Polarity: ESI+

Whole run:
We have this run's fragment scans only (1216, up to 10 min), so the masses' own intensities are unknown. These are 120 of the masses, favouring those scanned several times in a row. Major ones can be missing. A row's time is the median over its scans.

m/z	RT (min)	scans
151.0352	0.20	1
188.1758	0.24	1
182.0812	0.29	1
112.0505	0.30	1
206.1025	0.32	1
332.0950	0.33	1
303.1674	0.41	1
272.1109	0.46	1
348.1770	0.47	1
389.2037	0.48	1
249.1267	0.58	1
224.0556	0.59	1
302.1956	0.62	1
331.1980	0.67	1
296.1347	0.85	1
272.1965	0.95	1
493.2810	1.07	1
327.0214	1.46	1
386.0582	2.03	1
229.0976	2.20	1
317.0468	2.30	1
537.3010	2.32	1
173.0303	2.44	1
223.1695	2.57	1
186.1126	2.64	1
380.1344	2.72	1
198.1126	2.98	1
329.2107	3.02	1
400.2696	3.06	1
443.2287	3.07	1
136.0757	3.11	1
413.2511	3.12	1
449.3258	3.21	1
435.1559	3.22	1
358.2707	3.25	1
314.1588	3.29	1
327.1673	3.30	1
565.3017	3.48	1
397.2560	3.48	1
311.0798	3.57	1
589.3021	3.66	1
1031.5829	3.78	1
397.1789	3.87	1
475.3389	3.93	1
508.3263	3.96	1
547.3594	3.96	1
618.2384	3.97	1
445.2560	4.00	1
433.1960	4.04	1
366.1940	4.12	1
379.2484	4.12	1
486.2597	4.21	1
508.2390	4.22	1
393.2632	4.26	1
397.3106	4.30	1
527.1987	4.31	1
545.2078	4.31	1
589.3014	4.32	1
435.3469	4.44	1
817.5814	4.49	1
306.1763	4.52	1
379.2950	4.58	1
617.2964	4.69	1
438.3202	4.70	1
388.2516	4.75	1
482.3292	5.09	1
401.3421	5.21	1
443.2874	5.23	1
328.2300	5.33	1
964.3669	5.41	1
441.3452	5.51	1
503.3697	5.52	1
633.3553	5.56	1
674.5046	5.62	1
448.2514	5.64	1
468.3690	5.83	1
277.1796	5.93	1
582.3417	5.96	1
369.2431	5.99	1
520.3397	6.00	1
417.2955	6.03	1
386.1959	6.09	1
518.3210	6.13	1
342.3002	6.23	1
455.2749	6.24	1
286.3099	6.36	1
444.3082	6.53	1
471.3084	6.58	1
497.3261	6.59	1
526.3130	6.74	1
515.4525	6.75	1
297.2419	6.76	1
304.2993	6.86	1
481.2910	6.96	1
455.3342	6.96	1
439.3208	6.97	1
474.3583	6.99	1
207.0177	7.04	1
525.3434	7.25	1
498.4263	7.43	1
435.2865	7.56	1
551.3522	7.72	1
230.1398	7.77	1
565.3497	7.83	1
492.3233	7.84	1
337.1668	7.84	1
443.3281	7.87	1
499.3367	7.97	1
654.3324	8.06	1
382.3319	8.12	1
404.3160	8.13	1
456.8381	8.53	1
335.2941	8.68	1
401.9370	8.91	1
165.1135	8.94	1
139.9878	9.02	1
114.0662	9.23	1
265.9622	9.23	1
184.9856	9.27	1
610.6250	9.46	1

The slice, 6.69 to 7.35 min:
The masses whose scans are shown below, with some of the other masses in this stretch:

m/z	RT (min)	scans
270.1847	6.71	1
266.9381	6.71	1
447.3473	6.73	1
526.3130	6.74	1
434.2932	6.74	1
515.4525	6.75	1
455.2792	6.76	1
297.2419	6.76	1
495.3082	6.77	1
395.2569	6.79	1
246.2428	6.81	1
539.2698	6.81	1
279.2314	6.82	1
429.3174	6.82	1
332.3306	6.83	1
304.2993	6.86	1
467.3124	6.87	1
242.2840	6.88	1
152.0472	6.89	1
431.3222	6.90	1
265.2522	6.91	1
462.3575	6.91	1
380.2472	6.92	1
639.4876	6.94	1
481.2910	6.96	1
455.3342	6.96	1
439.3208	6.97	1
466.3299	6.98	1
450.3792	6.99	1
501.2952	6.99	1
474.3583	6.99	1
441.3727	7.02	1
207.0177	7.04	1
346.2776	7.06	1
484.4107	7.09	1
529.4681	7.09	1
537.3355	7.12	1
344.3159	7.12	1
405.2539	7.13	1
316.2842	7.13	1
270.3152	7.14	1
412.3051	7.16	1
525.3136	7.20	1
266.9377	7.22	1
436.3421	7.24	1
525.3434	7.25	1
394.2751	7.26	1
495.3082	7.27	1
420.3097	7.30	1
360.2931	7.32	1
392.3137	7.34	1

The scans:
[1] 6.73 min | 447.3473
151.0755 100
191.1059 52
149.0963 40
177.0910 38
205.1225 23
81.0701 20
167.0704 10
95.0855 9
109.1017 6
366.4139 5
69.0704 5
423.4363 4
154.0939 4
Fragments: 191.1059 C12H15O2+, 177.0910 C11H13O2+, 151.0755 C9H11O2+, 149.0963 C10H13O+. The ion is C28H47O4+. Confidence 1.00. Class: Prenol lipids.

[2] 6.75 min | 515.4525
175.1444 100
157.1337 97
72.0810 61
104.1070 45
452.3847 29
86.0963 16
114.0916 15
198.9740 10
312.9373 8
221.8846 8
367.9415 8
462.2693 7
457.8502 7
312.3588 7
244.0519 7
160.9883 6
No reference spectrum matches. Formula: undetermined. Fragments with one fitting formula: 157.1337 C8H17N2O+, 114.0916 C6H12NO+, 104.1070 C5H14NO+, 86.0963 C5H12N+, 72.0810 C4H10N+.

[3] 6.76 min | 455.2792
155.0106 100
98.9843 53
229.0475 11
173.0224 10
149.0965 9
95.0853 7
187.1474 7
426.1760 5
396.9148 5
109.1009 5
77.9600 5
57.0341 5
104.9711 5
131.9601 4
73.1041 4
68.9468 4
Assigned product ions: 155.0106 C3H8O5P+, 98.9843 H4O4P+. C21H44O8P+; most likely C21H43O8P as [M+H]+. No structure assigned. Confidence 0.93. Class: Glycerophospholipids.

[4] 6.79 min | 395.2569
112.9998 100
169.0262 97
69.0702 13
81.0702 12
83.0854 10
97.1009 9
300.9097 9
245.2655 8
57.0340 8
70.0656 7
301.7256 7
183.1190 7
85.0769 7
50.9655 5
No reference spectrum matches. Formula candidates: C19H40O6P+, score 0.23. Fragments with one fitting formula: 97.1009 C7H13+, 83.0854 C6H11+, 81.0702 C6H9+, 69.0702 C5H9+, 57.0340 C3H5O+.

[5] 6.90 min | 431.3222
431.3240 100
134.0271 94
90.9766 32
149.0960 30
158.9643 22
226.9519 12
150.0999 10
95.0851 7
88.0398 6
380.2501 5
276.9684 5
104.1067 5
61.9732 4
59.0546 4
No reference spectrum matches. Formula: undetermined. Fragments with one fitting formula: 104.1067 C5H14NO+, 95.0851 C7H11+, 88.0398 C3H6NO2+.

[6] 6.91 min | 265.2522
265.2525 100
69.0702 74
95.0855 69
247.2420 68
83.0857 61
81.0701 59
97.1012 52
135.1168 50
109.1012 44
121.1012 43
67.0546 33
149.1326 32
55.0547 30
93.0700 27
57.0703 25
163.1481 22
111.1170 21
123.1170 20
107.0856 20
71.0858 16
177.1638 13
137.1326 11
Fragment formulas: 95.0855 C7H11+, 69.0702 C5H9+. Lipid FA 18:1 (C18H34O2, [M+H-H2O]+), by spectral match. Class: fatty acid.

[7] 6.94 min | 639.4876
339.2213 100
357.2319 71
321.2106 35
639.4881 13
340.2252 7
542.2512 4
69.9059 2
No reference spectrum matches. Formula candidates: C34H73O6P2+, score 0.24.

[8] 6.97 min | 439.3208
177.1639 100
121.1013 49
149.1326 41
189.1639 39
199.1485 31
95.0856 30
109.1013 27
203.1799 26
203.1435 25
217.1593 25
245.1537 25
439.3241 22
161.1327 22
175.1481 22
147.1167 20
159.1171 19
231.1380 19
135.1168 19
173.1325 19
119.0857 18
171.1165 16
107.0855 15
Fragments: 177.1639 C13H21+, 121.1013 C9H13+. Level 3: related to the [M+H-H2O]+ ion of 3-Hydroxy-11-ursen-28,13-olide, CC1CCC23CCC4(C)C5(C)CCC6C(C)(C)C(O)CCC6(C)C5C=CC4(OC2=O)C3C1C, with +O -CH2 (+1.9793 Da). 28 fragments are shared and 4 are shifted. Ion formula C29H43O3+. The formula is firmer than the structure.

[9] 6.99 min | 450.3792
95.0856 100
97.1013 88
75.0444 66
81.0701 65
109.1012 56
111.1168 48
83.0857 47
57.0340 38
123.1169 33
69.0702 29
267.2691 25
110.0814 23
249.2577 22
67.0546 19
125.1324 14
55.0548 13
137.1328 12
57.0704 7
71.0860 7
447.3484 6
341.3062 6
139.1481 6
Peaks explained: 97.1013 C7H13+, 95.0856 C7H11+, 81.0701 C6H9+, 75.0444 C3H7O2+. C24H52NO6+; most likely C24H48O6 as [M+NH4]+. No structure assigned. Confidence 0.97. Class: Fatty Acyls.

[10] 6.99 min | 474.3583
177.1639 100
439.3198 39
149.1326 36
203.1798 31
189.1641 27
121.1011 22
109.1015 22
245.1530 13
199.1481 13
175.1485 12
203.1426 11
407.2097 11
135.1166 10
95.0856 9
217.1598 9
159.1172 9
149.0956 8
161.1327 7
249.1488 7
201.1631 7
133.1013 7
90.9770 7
C29H48NO4+; most likely C29H44O4 as [M+NH4]+. No structure assigned. Confidence 0.96.
Ranked candidates for C29H44O4 [M+NH4]+:
CC(C)=CCCC1=C2C(CC3(C)C2CC(O)C2C4(C)CCC(O)C(C)C4CCC23C)OC1=O: 0.18
CC12CCC(C(=O)O)CC1C1=CC(=O)C3C4(C)CCC(O)C(C)(C)C4CCC3(C)C1(C)CC2: 0.05
something else: 0.77

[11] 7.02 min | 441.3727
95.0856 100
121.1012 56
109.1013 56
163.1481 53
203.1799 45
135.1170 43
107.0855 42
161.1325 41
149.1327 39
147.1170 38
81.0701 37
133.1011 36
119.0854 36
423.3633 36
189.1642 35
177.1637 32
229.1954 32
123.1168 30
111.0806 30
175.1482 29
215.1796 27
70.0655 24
Fragments: 121.1012 C9H13+, 109.1013 C8H13+, 95.0856 C7H11+. Level 2: Soyaspongenol C | C30H48O2 | [M+H]+ | CC1(C)C=CC2(C)CCC3(C)C(=CCC4C5(C)CCC(O)C(C)(CO)C5CCC43C)C2C1

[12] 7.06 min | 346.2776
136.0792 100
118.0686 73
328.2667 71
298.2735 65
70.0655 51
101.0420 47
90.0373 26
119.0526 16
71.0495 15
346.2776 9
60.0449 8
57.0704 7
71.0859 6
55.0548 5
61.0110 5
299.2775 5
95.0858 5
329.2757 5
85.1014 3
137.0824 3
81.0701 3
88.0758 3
Fragments: 136.0792 C5H14NOS+, 118.0686 C5H12NS+. C19H40NO2S+; most likely C19H39NO2S as [M+H]+. No structure assigned. Confidence 0.95.

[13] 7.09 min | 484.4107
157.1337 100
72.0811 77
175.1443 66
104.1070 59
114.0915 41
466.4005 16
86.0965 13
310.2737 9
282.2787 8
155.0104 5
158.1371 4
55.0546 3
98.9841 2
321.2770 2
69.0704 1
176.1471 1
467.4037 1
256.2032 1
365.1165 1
Fragments: 466.4005 C27H52N3O3+, 175.1443 C8H19N2O2+, 157.1337 C8H17N2O+, 114.0915 C6H12NO+, 104.1070 C5H14NO+, 72.0811 C4H10N+. Best ion formula, uncertain: C27H54N3O4+. Confidence 0.75.

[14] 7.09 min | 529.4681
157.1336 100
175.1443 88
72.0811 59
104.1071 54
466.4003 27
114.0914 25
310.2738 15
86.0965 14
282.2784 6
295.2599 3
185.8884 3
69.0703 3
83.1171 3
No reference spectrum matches. Formula candidates: C29H61N4O4+, score 0.25. Fragments with one fitting formula: 157.1336 C8H17N2O+, 114.0914 C6H12NO+, 104.1071 C5H14NO+, 86.0965 C5H12N+, 72.0811 C4H10N+.

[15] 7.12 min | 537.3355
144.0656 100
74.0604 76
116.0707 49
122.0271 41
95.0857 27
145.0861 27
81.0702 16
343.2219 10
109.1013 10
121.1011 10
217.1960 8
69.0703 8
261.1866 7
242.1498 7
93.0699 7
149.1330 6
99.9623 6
Assigned product ions: 144.0656 C6H10NO3+, 116.0707 C5H10NO2+, 74.0604 C3H8NO+. C29H49N2O5S+; most likely C29H48N2O5S as [M+H]+. No structure assigned. Confidence 0.83.

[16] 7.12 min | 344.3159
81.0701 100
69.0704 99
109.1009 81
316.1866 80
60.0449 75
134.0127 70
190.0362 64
Assigned ions: 109.1009 C8H13+, 81.0701 C6H9+, 69.0704 C5H9+, 60.0449 C2H6NO+. The ion is C20H42NO3+. Confidence 0.99.

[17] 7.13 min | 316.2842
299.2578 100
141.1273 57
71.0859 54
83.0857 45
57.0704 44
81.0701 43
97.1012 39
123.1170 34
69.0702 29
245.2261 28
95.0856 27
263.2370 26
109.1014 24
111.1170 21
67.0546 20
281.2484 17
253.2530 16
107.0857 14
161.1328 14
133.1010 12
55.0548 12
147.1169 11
Peaks explained: 299.2578 C18H35O3+, 71.0859 C5H11+. Level 3: related to the [M+NH4]+ ion of Neodihydroprotolichesterinic acid, CC1C(=O)OC(CCCCCCCCCC(C)(C)C)C1C(=O)O, with -CO (-27.9949 Da). 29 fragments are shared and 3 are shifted. Formula C18H34O3, [M+NH4]+. Treat the relationship as a lead only.

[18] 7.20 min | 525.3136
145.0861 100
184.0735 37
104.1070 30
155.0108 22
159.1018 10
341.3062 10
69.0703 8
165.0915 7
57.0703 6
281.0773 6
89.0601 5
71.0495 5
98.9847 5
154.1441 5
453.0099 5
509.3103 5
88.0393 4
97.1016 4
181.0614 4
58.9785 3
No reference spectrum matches. Formula: undetermined. Fragments with one fitting formula: 159.1018 C8H15O3+, 145.0861 C7H13O3+, 104.1070 C5H14NO+, 69.0703 C5H9+, 57.0703 C4H9+.

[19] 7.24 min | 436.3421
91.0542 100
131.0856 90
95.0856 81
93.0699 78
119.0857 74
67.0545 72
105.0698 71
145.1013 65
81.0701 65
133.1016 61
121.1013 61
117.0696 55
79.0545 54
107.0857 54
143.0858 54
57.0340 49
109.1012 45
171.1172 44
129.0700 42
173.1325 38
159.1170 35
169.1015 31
Fragments: 131.0856 C10H11+, 119.0857 C9H11+, 95.0856 C7H11+, 93.0699 C7H9+, 91.0542 C7H7+, 67.0545 C5H7+. The ion is C26H46NO4+. Confidence 0.99.

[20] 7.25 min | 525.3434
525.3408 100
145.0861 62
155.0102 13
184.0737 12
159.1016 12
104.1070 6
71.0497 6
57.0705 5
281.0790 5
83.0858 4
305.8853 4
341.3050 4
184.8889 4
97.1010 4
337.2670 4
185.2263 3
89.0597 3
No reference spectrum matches. Formula: undetermined. Fragments with one fitting formula: 159.1016 C8H15O3+, 145.0861 C7H13O3+, 104.1070 C5H14NO+, 71.0497 C4H7O+, 57.0705 C4H9+.

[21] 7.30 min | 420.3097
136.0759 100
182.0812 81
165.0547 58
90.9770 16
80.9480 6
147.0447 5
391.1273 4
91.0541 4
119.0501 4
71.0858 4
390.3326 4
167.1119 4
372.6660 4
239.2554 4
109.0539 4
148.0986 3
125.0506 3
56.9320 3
Marker ions: 136.0759 tyrosine immonium, 91.0541 benzyl/tropylium. Neutral formula C25H41NO4 ([M+H]+); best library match Tyr-C16:0, SMILES CCCCCCCCCCCCCCCC(=O)NC(Cc1ccc(O)cc1)C(=O)O. The spectrum does not place double bonds or branches.

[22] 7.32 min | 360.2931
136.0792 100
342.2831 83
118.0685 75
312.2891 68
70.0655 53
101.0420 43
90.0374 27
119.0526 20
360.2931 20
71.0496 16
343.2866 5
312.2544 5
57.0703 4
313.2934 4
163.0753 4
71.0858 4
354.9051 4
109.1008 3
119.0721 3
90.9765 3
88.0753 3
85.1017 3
C20H42NO2S+; most likely C20H41NO2S as [M+H]+. No structure assigned. Confidence 0.99.

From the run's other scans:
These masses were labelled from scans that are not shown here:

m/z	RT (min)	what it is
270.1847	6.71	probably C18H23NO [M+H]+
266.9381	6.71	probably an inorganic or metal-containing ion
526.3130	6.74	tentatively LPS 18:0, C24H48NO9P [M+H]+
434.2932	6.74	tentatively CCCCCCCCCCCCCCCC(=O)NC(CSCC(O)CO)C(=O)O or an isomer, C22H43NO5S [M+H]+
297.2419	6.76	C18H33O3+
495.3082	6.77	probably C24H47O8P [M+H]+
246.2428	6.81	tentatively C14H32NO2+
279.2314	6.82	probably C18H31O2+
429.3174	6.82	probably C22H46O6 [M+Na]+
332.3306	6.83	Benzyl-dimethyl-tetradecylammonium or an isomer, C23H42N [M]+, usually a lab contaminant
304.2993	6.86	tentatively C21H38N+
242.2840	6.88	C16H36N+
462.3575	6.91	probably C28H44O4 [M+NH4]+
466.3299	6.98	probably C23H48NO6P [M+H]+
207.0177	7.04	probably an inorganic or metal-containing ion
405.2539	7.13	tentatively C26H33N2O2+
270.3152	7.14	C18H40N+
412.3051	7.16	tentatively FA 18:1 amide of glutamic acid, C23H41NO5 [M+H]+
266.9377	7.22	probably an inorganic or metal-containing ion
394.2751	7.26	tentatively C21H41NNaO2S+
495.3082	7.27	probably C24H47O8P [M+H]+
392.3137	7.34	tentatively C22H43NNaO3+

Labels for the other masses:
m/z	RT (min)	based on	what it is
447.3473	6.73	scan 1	C28H47O4+
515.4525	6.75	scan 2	not assigned
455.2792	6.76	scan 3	probably C21H43O8P [M+H]+
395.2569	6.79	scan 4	not assigned
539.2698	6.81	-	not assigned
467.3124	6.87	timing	probably [M+Na]+ of the molecule that gives 462.3575 (C28H44O4)
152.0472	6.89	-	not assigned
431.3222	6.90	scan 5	not assigned
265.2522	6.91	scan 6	putatively FA 18:1, C18H34O2 [M+H-H2O]+
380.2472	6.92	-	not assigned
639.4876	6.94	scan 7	not assigned
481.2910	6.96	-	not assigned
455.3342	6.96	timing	probably [M+Na]+ of the molecule that gives 450.3792 (C24H48O6)
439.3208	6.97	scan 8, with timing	probably [M+H-H2O]+ of the molecule that gives 474.3583 (C29H44O4)
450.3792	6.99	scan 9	probably C24H48O6 [M+NH4]+
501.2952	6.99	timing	probably [M+2Na-H]+ of the molecule that gives 474.3583 (C29H44O4)
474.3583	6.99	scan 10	probably C29H44O4 [M+NH4]+
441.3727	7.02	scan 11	putatively Soyaspongenol C, C30H48O2 [M+H]+
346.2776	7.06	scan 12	probably C19H39NO2S [M+H]+
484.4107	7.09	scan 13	tentatively C27H54N3O4+
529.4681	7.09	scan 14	not assigned
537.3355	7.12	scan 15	probably C29H48N2O5S [M+H]+
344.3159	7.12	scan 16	C20H42NO3+
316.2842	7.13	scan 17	probably C18H34O3 [M+NH4]+
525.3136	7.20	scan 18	not assigned
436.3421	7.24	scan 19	C26H46NO4+
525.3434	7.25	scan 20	not assigned
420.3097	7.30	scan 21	putatively Tyr-C16:0 or an isomer, C25H41NO4 [M+H]+
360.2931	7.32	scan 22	probably C20H41NO2S [M+H]+

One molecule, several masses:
- At 6.91 min, 2 masses probably come from one molecule, C28H44O4: 462.3575 [M+NH4]+ and 467.3124 [M+Na]+.
- At 6.99 min, 2 masses probably come from one molecule, C24H48O6: 450.3792 [M+NH4]+ and 455.3342 [M+Na]+.
- At 6.99 min, 3 masses probably come from one molecule, C29H44O4: 474.3583 [M+NH4]+, 439.3208 [M+H-H2O]+ and 501.2952 [M+2Na-H]+.